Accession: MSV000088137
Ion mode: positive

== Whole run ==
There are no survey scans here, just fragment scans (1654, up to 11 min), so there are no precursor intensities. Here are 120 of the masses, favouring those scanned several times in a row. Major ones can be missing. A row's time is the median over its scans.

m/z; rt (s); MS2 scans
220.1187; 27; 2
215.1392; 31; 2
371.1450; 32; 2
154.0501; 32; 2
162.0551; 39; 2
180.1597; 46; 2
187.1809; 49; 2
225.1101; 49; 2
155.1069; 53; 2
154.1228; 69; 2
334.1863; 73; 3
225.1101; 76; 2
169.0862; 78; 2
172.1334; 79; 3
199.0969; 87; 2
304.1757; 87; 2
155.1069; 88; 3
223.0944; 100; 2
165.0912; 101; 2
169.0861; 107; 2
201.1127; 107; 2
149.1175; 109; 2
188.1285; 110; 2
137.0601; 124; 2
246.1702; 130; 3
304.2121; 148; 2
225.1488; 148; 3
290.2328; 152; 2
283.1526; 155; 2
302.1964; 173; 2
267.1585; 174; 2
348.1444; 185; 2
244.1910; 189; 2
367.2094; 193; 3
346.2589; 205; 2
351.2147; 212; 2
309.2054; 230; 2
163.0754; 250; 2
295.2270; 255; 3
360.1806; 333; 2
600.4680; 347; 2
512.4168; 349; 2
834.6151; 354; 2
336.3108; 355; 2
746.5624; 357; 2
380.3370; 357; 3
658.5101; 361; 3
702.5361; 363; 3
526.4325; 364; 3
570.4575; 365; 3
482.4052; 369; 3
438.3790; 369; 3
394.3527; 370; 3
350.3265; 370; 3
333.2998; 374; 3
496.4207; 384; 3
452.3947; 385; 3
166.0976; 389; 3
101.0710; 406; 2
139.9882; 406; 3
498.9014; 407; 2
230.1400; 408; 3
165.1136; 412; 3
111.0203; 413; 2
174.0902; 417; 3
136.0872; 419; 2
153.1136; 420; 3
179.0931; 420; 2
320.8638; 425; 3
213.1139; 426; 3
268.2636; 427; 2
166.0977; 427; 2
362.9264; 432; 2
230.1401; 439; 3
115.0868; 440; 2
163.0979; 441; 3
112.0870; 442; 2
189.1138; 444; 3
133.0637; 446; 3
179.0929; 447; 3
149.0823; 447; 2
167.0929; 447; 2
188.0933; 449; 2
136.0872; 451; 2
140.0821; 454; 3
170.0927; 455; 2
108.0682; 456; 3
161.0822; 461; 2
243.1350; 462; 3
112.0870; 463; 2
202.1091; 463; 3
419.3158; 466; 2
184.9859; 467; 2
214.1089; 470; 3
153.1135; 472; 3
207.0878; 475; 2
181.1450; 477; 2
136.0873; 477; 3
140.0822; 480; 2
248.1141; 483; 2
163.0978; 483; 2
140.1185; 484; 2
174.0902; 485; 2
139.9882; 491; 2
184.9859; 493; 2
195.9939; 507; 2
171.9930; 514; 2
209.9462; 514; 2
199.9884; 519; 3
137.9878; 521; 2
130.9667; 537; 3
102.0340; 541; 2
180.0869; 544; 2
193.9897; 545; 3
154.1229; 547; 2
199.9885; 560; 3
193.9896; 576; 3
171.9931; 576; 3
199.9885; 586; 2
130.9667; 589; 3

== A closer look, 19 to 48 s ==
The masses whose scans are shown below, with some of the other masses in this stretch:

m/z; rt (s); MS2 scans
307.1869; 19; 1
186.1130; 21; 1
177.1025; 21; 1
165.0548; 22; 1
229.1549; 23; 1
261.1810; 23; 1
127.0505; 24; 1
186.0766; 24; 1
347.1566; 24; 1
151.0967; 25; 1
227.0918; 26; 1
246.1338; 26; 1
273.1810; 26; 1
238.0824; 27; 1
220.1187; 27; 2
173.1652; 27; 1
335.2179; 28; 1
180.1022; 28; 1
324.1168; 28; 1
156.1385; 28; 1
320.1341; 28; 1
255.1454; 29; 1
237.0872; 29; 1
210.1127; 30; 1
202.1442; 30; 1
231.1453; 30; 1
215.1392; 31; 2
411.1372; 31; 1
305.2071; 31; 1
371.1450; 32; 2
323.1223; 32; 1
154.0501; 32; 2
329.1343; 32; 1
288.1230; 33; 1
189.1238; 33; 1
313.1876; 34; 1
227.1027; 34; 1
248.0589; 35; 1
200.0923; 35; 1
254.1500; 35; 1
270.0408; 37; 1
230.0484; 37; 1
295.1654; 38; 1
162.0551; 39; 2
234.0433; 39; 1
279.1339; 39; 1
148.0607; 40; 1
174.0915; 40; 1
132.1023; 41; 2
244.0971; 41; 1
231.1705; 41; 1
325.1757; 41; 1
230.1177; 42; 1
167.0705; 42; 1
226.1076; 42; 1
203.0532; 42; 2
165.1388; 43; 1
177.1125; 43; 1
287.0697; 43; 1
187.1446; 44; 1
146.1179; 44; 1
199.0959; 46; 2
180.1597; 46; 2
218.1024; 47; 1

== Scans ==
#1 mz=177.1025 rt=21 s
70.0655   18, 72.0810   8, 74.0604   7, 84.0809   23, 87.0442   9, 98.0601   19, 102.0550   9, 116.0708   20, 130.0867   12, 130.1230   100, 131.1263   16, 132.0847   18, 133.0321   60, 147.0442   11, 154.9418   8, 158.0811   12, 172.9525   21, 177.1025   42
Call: Best ion formula, uncertain: C10H13N2O+. Another ion of the same compound would help confirm this. Some main peaks are unassigned, so the spectrum may be mixed.

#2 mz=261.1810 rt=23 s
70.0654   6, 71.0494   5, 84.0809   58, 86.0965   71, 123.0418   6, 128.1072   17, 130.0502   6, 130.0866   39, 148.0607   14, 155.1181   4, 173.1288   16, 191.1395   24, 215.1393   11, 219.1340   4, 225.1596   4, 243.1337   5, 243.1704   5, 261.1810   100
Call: Ion C12H25N2O4+, likely [M+H]+ of C12H24N2O4; structure open. (p = 0.92). Class: Carboxylic acids and derivatives.
Assigned peaks:
  261.1810: C12H25N2O4+ (precursor)
  243.1704: C12H23N2O3+ loss of H2O
  225.1596: C12H21N2O2+ loss of 2 H2O
  219.1340: C9H19N2O4+ loss of C3H6
  215.1393: C10H19N2O3+ loss of C2H6O
  191.1395: C8H19N2O3+ loss of C4H6O
  173.1288: C8H17N2O2+ loss of C4H8O2
  155.1181: C8H15N2O+
  148.0607: C5H10NO4+
  130.0866: C6H12NO2+
  130.0502: C5H8NO3+
  128.1072: C7H14NO+
  86.0965: C5H12N+
  84.0809: C5H10N+
  71.0494: C4H7O+
  70.0654: C4H8N+

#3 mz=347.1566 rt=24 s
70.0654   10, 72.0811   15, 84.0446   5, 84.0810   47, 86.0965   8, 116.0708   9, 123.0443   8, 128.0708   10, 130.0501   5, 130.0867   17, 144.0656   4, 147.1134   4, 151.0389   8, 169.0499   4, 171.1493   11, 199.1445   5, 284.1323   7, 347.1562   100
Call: Small ions: 171.1493 C9H19N2O+, 169.0499 C8H9O4+, 147.1134 C6H15N2O2+, 144.0656 C6H10NO3+, 130.0867 C6H12NO2+, 130.0501 C5H8NO3+, 128.0708 C6H10NO2+, 123.0443 C7H7O2+, 116.0708 C5H10NO2+, 86.0965 C5H12N+, 84.0810 C5H10N+, 84.0446 C4H6NO+, 72.0811 C4H10N+, 70.0654 C4H8N+. Formula candidates: C13H23N4O7+ 0.27. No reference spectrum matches.

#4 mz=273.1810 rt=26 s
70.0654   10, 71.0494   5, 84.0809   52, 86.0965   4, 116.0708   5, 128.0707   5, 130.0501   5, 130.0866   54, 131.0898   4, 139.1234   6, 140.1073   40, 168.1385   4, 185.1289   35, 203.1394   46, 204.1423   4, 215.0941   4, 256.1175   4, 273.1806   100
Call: Ion C13H25N2O4+, likely [M+H]+ of C13H24N2O4; structure open. (p = 0.95). Class: Carboxylic acids and derivatives.
Possible structures for C13H24N2O4 [M+H]+ (probability):
  CCCC(=O)NC(CCCCNC(=O)CC)C(=O)O (in silico) 0.12
  CCCC(=O)NCCCCC(NC(=O)CC)C(=O)O (in silico) 0.07
  not listed 0.81
Assigned peaks:
  273.1806: C13H25N2O4+ (precursor)
  203.1394: C9H19N2O3+ loss of C4H6O
  185.1289: C9H17N2O2+ loss of C4H8O2
  168.1385: C10H18NO+
  140.1073: C8H14NO+
  139.1234: C8H15N2+
  130.0866: C6H12NO2+
  130.0501: C5H8NO3+
  128.0707: C6H10NO2+
  116.0708: C5H10NO2+
  86.0965: C5H12N+
  84.0809: C5H10N+
  71.0494: C4H7O+
  70.0654: C4H8N+

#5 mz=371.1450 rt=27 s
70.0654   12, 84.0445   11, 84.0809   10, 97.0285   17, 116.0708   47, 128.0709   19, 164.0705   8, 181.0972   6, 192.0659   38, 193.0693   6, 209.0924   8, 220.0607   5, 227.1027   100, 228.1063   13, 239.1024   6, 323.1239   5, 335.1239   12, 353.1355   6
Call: The ion is C16H23N2O8+. (p = 1.00). Class: Carboxylic acids and derivatives.
Assigned peaks:
  353.1355: C16H21N2O7+ loss of H2O
  335.1239: C16H19N2O6+ loss of 2 H2O
  323.1239: C15H19N2O6+ loss of CH4O2
  239.1024: C11H15N2O4+
  227.1027: C10H15N2O4+
  220.0607: C11H10NO4+
  209.0924: C10H13N2O3+
  192.0659: C10H10NO3+
  181.0972: C9H13N2O2+
  164.0705: C9H10NO2+
  128.0709: C6H10NO2+
  116.0708: C5H10NO2+
  97.0285: C5H5O2+
  84.0809: C5H10N+
  84.0445: C4H6NO+
  70.0654: C4H8N+

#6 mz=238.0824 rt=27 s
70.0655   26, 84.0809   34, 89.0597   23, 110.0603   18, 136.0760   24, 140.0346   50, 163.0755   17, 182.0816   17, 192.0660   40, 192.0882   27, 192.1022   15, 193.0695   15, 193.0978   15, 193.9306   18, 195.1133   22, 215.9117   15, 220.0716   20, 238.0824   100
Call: Ion C10H12N3O4+, likely [M+H]+ of C10H11N3O4; structure open.

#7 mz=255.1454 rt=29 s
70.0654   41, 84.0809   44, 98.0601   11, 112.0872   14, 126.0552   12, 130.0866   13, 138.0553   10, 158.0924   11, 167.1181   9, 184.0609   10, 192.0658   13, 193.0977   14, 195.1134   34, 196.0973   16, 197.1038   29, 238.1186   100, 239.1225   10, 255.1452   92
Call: Ion C11H19N4O3+, likely [M+H]+ of C11H18N4O3; structure open. (p = 0.93).
Assigned peaks:
  255.1452: C11H19N4O3+ (precursor)
  238.1186: C11H16N3O3+ loss of NH3
  197.1038: C8H13N4O2+ loss of C3H6O
  196.0973: C10H14NO3+ loss of CH5N3
  195.1134: C10H15N2O2+ loss of CH4N2O
  193.0977: C10H13N2O2+ loss of CH6N2O
  167.1181: C9H15N2O+ loss of C2H4N2O2
  158.0924: C6H12N3O2+ loss of C5H7NO
  138.0553: C7H8NO2+
  130.0866: C6H12NO2+
  126.0552: C6H8NO2+
  112.0872: C5H10N3+
  98.0601: C5H8NO+
  84.0809: C5H10N+
  70.0654: C4H8N+

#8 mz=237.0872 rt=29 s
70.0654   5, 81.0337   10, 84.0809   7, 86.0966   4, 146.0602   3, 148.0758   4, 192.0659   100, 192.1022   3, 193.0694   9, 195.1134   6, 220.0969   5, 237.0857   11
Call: Ion C11H13N2O4+, likely [M+H]+ of C11H12N2O4; structure open. (p = 0.84).
Assigned peaks:
  237.0857: C11H13N2O4+ (precursor)
  192.0659: C10H10NO3+ loss of CH3NO
  84.0809: C5H10N+
  81.0337: C5H5O+
  70.0654: C4H8N+

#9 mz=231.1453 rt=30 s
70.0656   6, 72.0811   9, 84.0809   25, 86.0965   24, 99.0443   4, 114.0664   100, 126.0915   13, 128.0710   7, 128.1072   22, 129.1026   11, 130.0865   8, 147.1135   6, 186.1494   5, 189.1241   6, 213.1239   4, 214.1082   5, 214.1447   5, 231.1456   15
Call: Ion C9H19N4O3+, likely [M+H]+ of C9H18N4O3; structure open. (p = 0.95).
Possible structures for C9H18N4O3 [M+H]+ (probability):
  CC(C)C(NC(=O)CN(C)C(=N)N)C(=O)O 0.19
  CC(NC(=N)N)C(=O)NC(C(=O)O)C(C)C (in silico) 0.05
  not listed 0.76
Assigned peaks:
  231.1456: C9H19N4O3+ (precursor)
  189.1241: C8H17N2O3+ loss of CH2N2
  147.1135: C6H15N2O2+ loss of C3H4N2O
  130.0865: C6H12NO2+
  129.1026: C6H13N2O+
  128.1072: C7H14NO+
  128.0710: C6H10NO2+
  126.0915: C7H12NO+
  114.0664: C4H8N3O+
  99.0443: C5H7O2+
  86.0965: C5H12N+
  84.0809: C5H10N+
  72.0811: C4H10N+
  70.0656: C4H8N+

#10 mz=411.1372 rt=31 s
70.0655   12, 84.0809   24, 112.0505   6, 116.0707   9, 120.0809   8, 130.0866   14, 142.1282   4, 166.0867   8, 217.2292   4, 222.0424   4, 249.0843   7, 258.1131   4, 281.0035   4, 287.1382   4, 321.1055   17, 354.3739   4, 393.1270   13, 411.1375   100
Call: Losses from the precursor: H2O to 393.1270, C6H10O5 to 249.0843. Small ions: 166.0867 C9H12NO2+, 130.0866 C6H12NO2+, 120.0809 C8H10N+, 116.0707 C5H10NO2+, 112.0505 C4H6N3O+, 84.0809 C5H10N+, 70.0655 C4H8N+. Formula: undetermined. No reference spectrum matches.

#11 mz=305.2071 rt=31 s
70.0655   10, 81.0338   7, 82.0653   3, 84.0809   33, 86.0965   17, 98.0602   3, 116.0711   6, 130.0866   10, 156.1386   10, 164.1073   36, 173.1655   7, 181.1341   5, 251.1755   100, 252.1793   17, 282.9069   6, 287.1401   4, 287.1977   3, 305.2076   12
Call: Formula C14H28N2O5 ([M+H]+), rings plus double bonds: 2. No structure assigned.
Assigned peaks:
  305.2076: C14H29N2O5+ (precursor)
  251.1755: C14H23N2O2+ loss of 3 H2O
  173.1655: C9H21N2O+
  164.1073: C10H14NO+
  156.1386: C9H18NO+
  130.0866: C6H12NO2+
  116.0711: C5H10NO2+
  86.0965: C5H12N+
  84.0809: C5H10N+
  81.0338: C5H5O+
  70.0655: C4H8N+

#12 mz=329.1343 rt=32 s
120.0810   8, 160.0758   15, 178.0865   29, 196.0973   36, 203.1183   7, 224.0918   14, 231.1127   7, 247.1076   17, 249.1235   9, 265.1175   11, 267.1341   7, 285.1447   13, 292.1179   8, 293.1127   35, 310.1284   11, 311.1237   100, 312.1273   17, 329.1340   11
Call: Ion C14H21N2O7+, likely [M+H]+ of C14H20N2O7; structure open. (p = 0.86).
Assigned peaks:
  329.1340: C14H21N2O7+ (precursor)
  311.1237: C14H19N2O6+ loss of H2O
  293.1127: C14H17N2O5+ loss of 2 H2O
  285.1447: C13H21N2O5+ loss of CO2
  267.1341: C13H19N2O4+ loss of CH2O3
  249.1235: C13H17N2O3+ loss of CH4O4
  247.1076: C13H15N2O3+
  231.1127: C13H15N2O2+
  224.0918: C11H14NO4+
  203.1183: C12H15N2O+
  196.0973: C10H14NO3+
  178.0865: C10H12NO2+
  160.0758: C10H10NO+
  120.0810: C8H10N+

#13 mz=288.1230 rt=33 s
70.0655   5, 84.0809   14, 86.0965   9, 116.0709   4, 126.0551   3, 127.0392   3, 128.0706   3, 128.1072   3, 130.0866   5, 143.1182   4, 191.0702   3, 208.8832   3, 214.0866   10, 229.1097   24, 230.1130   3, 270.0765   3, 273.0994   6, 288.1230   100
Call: Best ion formula, uncertain: C16H18NO4+. (p = 0.59).
Assigned peaks:
  288.1230: C16H18NO4+ (precursor)
  273.0994: C15H15NO4+•
  229.1097: C14H15NO2+•
  214.0866: C13H12NO2+ loss of C3H6O2
  191.0702: C11H11O3+ loss of C5H7NO
  130.0866: C6H12NO2+
  128.0706: C6H10NO2+
  127.0392: C6H7O3+
  126.0551: C6H8NO2+
  116.0709: C5H10NO2+
  86.0965: C5H12N+
  84.0809: C5H10N+
  70.0655: C4H8N+

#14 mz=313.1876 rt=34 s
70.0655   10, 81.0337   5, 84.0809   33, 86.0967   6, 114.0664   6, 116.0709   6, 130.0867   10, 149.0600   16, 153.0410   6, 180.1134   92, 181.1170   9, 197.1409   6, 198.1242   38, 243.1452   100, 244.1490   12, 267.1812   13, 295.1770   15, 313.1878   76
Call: Ion C14H25N4O4+, likely [M+H]+ of C14H24N4O4; structure open. (p = 0.73). Class: Carboxylic acids and derivatives.
Assigned peaks:
  313.1878: C14H25N4O4+ (precursor)
  295.1770: C14H23N4O3+ loss of H2O
  267.1812: C13H23N4O2+ loss of CH2O2
  243.1452: C10H19N4O3+ loss of C4H6O
  198.1242: C9H16N3O2+
  197.1409: C9H17N4O+
  180.1134: C9H14N3O+
  153.0410: C5H5N4O2+
  149.0600: C9H9O2+
  130.0867: C6H12NO2+
  116.0709: C5H10NO2+
  114.0664: C4H8N3O+
  86.0967: C5H12N+
  84.0809: C5H10N+
  81.0337: C5H5O+
  70.0655: C4H8N+

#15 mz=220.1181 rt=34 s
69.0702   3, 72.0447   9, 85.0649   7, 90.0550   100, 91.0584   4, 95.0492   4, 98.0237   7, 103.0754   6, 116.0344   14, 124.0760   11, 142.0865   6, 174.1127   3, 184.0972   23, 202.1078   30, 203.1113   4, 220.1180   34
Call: C9H17NO5, seen as [M+H]+. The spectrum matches pantothenic acid, CC(C)(CO)C(O)C(=O)NCCC(=O)O (MSI level 2).
Assigned peaks:
  220.1180: C9H18NO5+ (precursor)
  202.1078: C9H16NO4+ loss of H2O
  184.0972: C9H14NO3+ loss of 2 H2O
  174.1127: C8H16NO3+ loss of CH2O2
  142.0865: C7H12NO2+ loss of C2H6O3
  124.0760: C7H10NO+
  116.0344: C4H6NO3+ (*C(=O)NCCC(=O)O)
  103.0754: C5H11O2+ (*C(O)C(C)(C)CO)
  98.0237: C4H4NO2+
  95.0492: C6H7O+
  90.0550: C3H8NO2+
  85.0649: C5H9O+
  72.0447: C3H6NO+
  69.0702: C5H9+

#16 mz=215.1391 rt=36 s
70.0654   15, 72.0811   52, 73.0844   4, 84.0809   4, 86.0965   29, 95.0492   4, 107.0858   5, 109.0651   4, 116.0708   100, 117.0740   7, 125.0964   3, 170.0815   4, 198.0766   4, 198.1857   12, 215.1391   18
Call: Ion C10H19N2O3+, likely [M+H]+ of C10H18N2O3; structure open. (p = 0.98). Class: Carboxylic acids and derivatives.
Assigned peaks:
  215.1391: C10H19N2O3+ (precursor)
  116.0708: C5H10NO2+ loss of C5H9NO
  107.0858: C8H11+
  95.0492: C6H7O+
  86.0965: C5H12N+
  72.0811: C4H10N+
  70.0654: C4H8N+

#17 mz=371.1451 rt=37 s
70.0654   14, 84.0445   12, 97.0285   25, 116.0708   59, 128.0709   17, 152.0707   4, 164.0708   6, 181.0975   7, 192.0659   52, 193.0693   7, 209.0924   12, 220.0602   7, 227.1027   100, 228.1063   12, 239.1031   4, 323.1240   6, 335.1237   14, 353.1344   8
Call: The ion is C16H23N2O8+. (p = 1.00). Class: Carboxylic acids and derivatives.
Assigned peaks:
  353.1344: C16H21N2O7+ loss of H2O
  335.1237: C16H19N2O6+ loss of 2 H2O
  323.1240: C15H19N2O6+ loss of CH4O2
  239.1031: C11H15N2O4+
  227.1027: C10H15N2O4+
  220.0602: C11H10NO4+
  209.0924: C10H13N2O3+
  192.0659: C10H10NO3+
  181.0975: C9H13N2O2+
  164.0708: C9H10NO2+
  152.0707: C8H10NO2+
  128.0709: C6H10NO2+
  116.0708: C5H10NO2+
  97.0285: C5H5O2+
  84.0445: C4H6NO+
  70.0654: C4H8N+

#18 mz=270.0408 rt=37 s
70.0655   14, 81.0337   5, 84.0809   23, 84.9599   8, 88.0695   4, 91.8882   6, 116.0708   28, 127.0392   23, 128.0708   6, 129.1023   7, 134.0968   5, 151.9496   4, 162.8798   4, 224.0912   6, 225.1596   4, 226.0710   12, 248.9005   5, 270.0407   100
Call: Ion C9H13NNaO5S+, likely [M+Na]+ of C9H13NO5S; structure open. (p = 0.85). Class: Carboxylic acids and derivatives. Another ion of the same compound would help confirm this.
Assigned peaks:
  270.0407: C9H13NNaO5S+ (precursor)
  134.0968: C9H12N+
  128.0708: C6H10NO2+
  127.0392: C6H7O3+
  116.0708: C5H10NO2+
  84.0809: C5H10N+
  81.0337: C5H5O+
  70.0655: C4H8N+

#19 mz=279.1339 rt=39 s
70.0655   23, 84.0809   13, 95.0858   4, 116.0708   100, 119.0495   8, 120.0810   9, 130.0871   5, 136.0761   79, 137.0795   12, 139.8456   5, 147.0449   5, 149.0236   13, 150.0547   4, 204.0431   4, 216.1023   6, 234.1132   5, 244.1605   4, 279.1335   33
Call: Formula C14H18N2O4, ion [M+H]+. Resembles tyrosyl-proline (NC(Cc1ccc(O)cc1)C(=O)N1CCCC1C(=O)O) but not peak for peak; possibly an isomer. Belongs to Carboxylic acids and derivatives.
Assigned peaks:
  279.1335: C14H19N2O4+ (precursor)
  234.1132: C13H16NO3+ loss of CH3NO
  149.0236: C8H5O3+
  147.0449: C9H7O2+
  136.0761: C8H10NO+
  120.0810: C8H10N+
  119.0495: C8H7O+
  116.0708: C5H10NO2+
  84.0809: C5H10N+
  70.0655: C4H8N+

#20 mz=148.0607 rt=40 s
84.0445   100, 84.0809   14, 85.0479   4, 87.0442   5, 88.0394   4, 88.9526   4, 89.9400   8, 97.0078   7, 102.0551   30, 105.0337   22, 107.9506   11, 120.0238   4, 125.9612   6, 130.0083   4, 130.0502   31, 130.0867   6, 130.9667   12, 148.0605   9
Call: C5H9NO4, seen as [M+H]+; assigned to glutamic acid, NC(CCC(=O)O)C(=O)O. (p = 0.92). Class: Carboxylic acids and derivatives.
Possible structures for C5H9NO4 [M+H]+ (probability):
  glutamic acid, NC(CCC(=O)O)C(=O)O 0.92
  not listed 0.08
Assigned peaks:
  148.0605: C5H10NO4+ (precursor)
  130.0502: C5H8NO3+ loss of H2O
  102.0551: C4H8NO2+ loss of CH2O2
  88.0394: C3H6NO2+ loss of C2H4O2
  87.0442: C4H7O2+ loss of CH3NO2
  84.0445: C4H6NO+ loss of CH2O2 + H2O

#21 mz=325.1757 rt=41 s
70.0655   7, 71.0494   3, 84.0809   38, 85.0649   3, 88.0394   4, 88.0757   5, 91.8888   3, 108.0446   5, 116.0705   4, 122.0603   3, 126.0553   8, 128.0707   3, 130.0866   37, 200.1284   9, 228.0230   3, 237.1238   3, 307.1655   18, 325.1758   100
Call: Best ion formula, uncertain: C16H25N2O5+. (p = 0.86).
Assigned peaks:
  325.1758: C16H25N2O5+ (precursor)
  307.1655: C16H23N2O4+ loss of H2O
  237.1238: C12H17N2O3+ loss of C4H8O2
  200.1284: C10H18NO3+
  130.0866: C6H12NO2+
  128.0707: C6H10NO2+
  126.0553: C6H8NO2+
  122.0603: C7H8NO+
  116.0705: C5H10NO2+
  108.0446: C6H6NO+
  88.0757: C4H10NO+
  88.0394: C3H6NO2+
  85.0649: C5H9O+
  84.0809: C5H10N+
  71.0494: C4H7O+
  70.0655: C4H8N+

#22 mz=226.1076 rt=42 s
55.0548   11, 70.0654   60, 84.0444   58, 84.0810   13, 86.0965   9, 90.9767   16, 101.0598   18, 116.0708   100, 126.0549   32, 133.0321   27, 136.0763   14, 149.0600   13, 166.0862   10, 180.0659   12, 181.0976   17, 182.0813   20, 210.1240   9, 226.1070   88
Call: The ion is C11H16NO4+. (p = 1.00).
Assigned peaks:
  226.1070: C11H16NO4+ (precursor)
  182.0813: C9H12NO3+ loss of C2H4O
  180.0659: C9H10NO3+ loss of C2H6O
  166.0862: C9H12NO2+ loss of C2H4O2
  149.0600: C9H9O2+ loss of C2H7NO2
  136.0763: C8H10NO+ loss of C3H6O3
  126.0549: C6H8NO2+
  116.0708: C5H10NO2+
  101.0598: C5H9O2+
  86.0965: C5H12N+
  84.0810: C5H10N+
  84.0444: C4H6NO+
  70.0654: C4H8N+
  55.0548: C4H7+

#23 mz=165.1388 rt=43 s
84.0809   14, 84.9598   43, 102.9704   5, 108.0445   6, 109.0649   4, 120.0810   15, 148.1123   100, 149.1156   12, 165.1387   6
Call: The ion is C10H17N2+. (p = 0.99).
Possible structures for C10H16N2 [M+H]+ (probability):
  2-(1-methylpyrrol-2-yl)piperidine, Cn1cccc1C1CCCCN1 0.14
  not listed 0.86
Assigned peaks:
  165.1387: C10H17N2+ (precursor)
  148.1123: C10H14N+ loss of NH3
  120.0810: C8H10N+ loss of C2H7N
  84.0809: C5H10N+ loss of C5H7N

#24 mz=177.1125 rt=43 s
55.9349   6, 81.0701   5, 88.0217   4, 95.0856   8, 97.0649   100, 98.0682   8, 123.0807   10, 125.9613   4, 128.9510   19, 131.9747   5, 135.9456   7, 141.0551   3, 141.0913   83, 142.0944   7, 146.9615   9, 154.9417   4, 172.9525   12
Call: Ion C8H17O4+, likely [M+H]+ of C8H16O4; structure open. (p = 0.94).
Possible structures for C8H16O4 [M+H]+ (probability):
  CC(O)C1(O)CCC(O)OC1C (in silico) 0.18
  2,3-Dihydropyrenophorolic acid, CC(O)CCC(O)CCC(=O)O 0.04
  not listed 0.78
Assigned peaks:
  141.0913: C8H13O2+ loss of 2 H2O
  123.0807: C8H11O+ loss of 3 H2O
  97.0649: C6H9O+
  95.0856: C7H11+
  81.0701: C6H9+

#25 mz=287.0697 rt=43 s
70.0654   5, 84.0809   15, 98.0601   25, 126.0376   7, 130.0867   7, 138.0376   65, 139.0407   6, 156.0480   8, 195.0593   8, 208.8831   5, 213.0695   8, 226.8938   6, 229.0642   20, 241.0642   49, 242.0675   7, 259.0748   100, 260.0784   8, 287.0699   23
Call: Ion C11H15N2O5S+, likely [M+H]+ of C11H14N2O5S; structure open. (p = 0.73).
Assigned peaks:
  287.0699: C11H15N2O5S+ (precursor)
  259.0748: C10H15N2O4S+ loss of CO
  241.0642: C10H13N2O3S+ loss of CH2O2
  229.0642: C9H13N2O3S+ loss of C2H2O2
  213.0695: C9H13N2O2S+ loss of C2H2O3
  195.0593: C9H11N2OS+ loss of C2H4O4
  156.0480: C7H10NOS+
  138.0376: C7H8NS+
  130.0867: C6H12NO2+
  126.0376: C6H8NS+
  98.0601: C5H8NO+
  84.0809: C5H10N+
  70.0654: C4H8N+

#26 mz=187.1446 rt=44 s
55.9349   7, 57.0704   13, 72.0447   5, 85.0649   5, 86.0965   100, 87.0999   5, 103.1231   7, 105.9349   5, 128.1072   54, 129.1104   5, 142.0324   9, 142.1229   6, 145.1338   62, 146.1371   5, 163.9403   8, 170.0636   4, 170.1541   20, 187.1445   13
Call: Formula C9H18N2O2, ion [M+H]+. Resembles N-(5-acetamidopentyl)acetamide (CC(=O)NCCCCCNC(C)=O) but not peak for peak; possibly an isomer. Class: Organic acids and derivatives > Carboxylic acids and derivatives.
Assigned peaks:
  187.1445: C9H19N2O2+ (precursor)
  145.1338: C7H17N2O+ loss of C2H2O
  128.1072: C7H14NO+ loss of C2H5NO
  103.1231: C5H15N2+ loss of C4H4O2
  86.0965: C5H12N+
  72.0447: C3H6NO+

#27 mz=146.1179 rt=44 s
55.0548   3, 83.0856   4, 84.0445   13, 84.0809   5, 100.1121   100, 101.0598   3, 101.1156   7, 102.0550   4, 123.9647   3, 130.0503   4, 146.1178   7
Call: The ion is C7H16NO2+. (p = 1.00). Class: Carboxylic acids and derivatives.
Assigned peaks:
  146.1178: C7H16NO2+ (precursor)
  102.0550: C4H8NO2+ loss of C3H8
  100.1121: C6H14N+ loss of CH2O2
  84.0809: C5H10N+ loss of C2H6O2
  84.0445: C4H6NO+

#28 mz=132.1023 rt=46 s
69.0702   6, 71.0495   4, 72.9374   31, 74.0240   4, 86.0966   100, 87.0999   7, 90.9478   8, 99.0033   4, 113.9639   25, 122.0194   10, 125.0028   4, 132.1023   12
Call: Ion C6H14NO2+, likely [M+H]+ of C6H13NO2; structure open. (p = 0.98). Class: Carboxylic acids and derivatives.
Possible structures for C6H13NO2 [M+H]+ (probability):
  Leucine, CC(C)CC(N)C(=O)O 0.23
  Isoleucine, CCC(C)C(N)C(=O)O 0.12
  Norleucine, CCCCC(N)C(=O)O 0.05
  not listed 0.60
Assigned peaks:
  132.1023: C6H14NO2+ (precursor)
  86.0966: C5H12N+ loss of CH2O2
  69.0702: C5H9+ loss of CH5NO2

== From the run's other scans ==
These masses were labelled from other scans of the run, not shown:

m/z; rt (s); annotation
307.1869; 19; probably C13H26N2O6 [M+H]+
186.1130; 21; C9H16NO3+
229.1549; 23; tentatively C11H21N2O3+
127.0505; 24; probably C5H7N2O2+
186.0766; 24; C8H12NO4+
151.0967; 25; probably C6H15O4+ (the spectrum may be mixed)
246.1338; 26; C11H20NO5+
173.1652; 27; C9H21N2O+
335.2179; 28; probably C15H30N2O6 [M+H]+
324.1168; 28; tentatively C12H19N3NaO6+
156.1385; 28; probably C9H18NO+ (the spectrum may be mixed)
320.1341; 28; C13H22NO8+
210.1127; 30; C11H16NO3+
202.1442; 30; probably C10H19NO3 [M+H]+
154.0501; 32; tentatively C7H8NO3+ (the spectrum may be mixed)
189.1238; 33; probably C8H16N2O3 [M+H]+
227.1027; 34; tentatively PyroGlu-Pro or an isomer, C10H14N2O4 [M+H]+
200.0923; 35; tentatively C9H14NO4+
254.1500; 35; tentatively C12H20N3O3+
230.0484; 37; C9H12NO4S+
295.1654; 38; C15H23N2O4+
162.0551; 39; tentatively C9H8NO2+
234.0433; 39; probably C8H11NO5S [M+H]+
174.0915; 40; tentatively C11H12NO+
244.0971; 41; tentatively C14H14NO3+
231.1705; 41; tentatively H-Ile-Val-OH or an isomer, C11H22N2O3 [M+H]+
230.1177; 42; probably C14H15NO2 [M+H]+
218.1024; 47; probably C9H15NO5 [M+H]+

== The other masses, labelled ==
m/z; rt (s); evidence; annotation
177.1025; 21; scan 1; tentatively C10H13N2O+ (the spectrum may be mixed)
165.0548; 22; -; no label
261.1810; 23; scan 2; probably C12H24N2O4 [M+H]+
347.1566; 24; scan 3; no label
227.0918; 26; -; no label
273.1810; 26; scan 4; probably C13H24N2O4 [M+H]+
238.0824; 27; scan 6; probably C10H11N3O4 [M+H]+
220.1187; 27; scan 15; putatively pantothenic acid, C9H17NO5 [M+H]+
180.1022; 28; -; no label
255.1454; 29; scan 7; probably C11H18N4O3 [M+H]+
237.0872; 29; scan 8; probably C11H12N2O4 [M+H]+
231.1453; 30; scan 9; probably C9H18N4O3 [M+H]+
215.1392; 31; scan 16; probably C10H18N2O3 [M+H]+
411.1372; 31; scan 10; no label
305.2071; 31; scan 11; probably C14H28N2O5 [M+H]+
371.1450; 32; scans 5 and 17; C16H23N2O8+
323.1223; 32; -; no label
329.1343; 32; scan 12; probably C14H20N2O7 [M+H]+
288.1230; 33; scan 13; tentatively C16H18NO4+
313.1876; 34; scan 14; probably C14H24N4O4 [M+H]+
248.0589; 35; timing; probably [M+H]+ of the molecule that gives 270.0408 (C9H13NO5S)
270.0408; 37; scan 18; probably C9H13NO5S [M+Na]+
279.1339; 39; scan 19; tentatively tyrosyl-proline or an isomer, C14H18N2O4 [M+H]+
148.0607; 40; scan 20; glutamic acid, C5H9NO4 [M+H]+
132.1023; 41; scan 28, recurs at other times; probably C6H13NO2 [M+H]+ (perhaps background, or a peak's tail)
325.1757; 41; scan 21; tentatively C16H25N2O5+
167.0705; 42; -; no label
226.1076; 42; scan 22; C11H16NO4+
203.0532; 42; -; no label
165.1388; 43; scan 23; C10H17N2+
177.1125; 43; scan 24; probably C8H16O4 [M+H]+
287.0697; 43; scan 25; probably C11H14N2O5S [M+H]+
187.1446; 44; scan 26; tentatively N-(5-acetamidopentyl)acetamide or an isomer, C9H18N2O2 [M+H]+
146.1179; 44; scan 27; C7H16NO2+
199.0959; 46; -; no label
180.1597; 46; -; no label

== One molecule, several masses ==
- At 37 s, 2 masses probably come from one molecule, C9H13NO5S: 270.0408 [M+Na]+ and 248.0589 [M+H]+.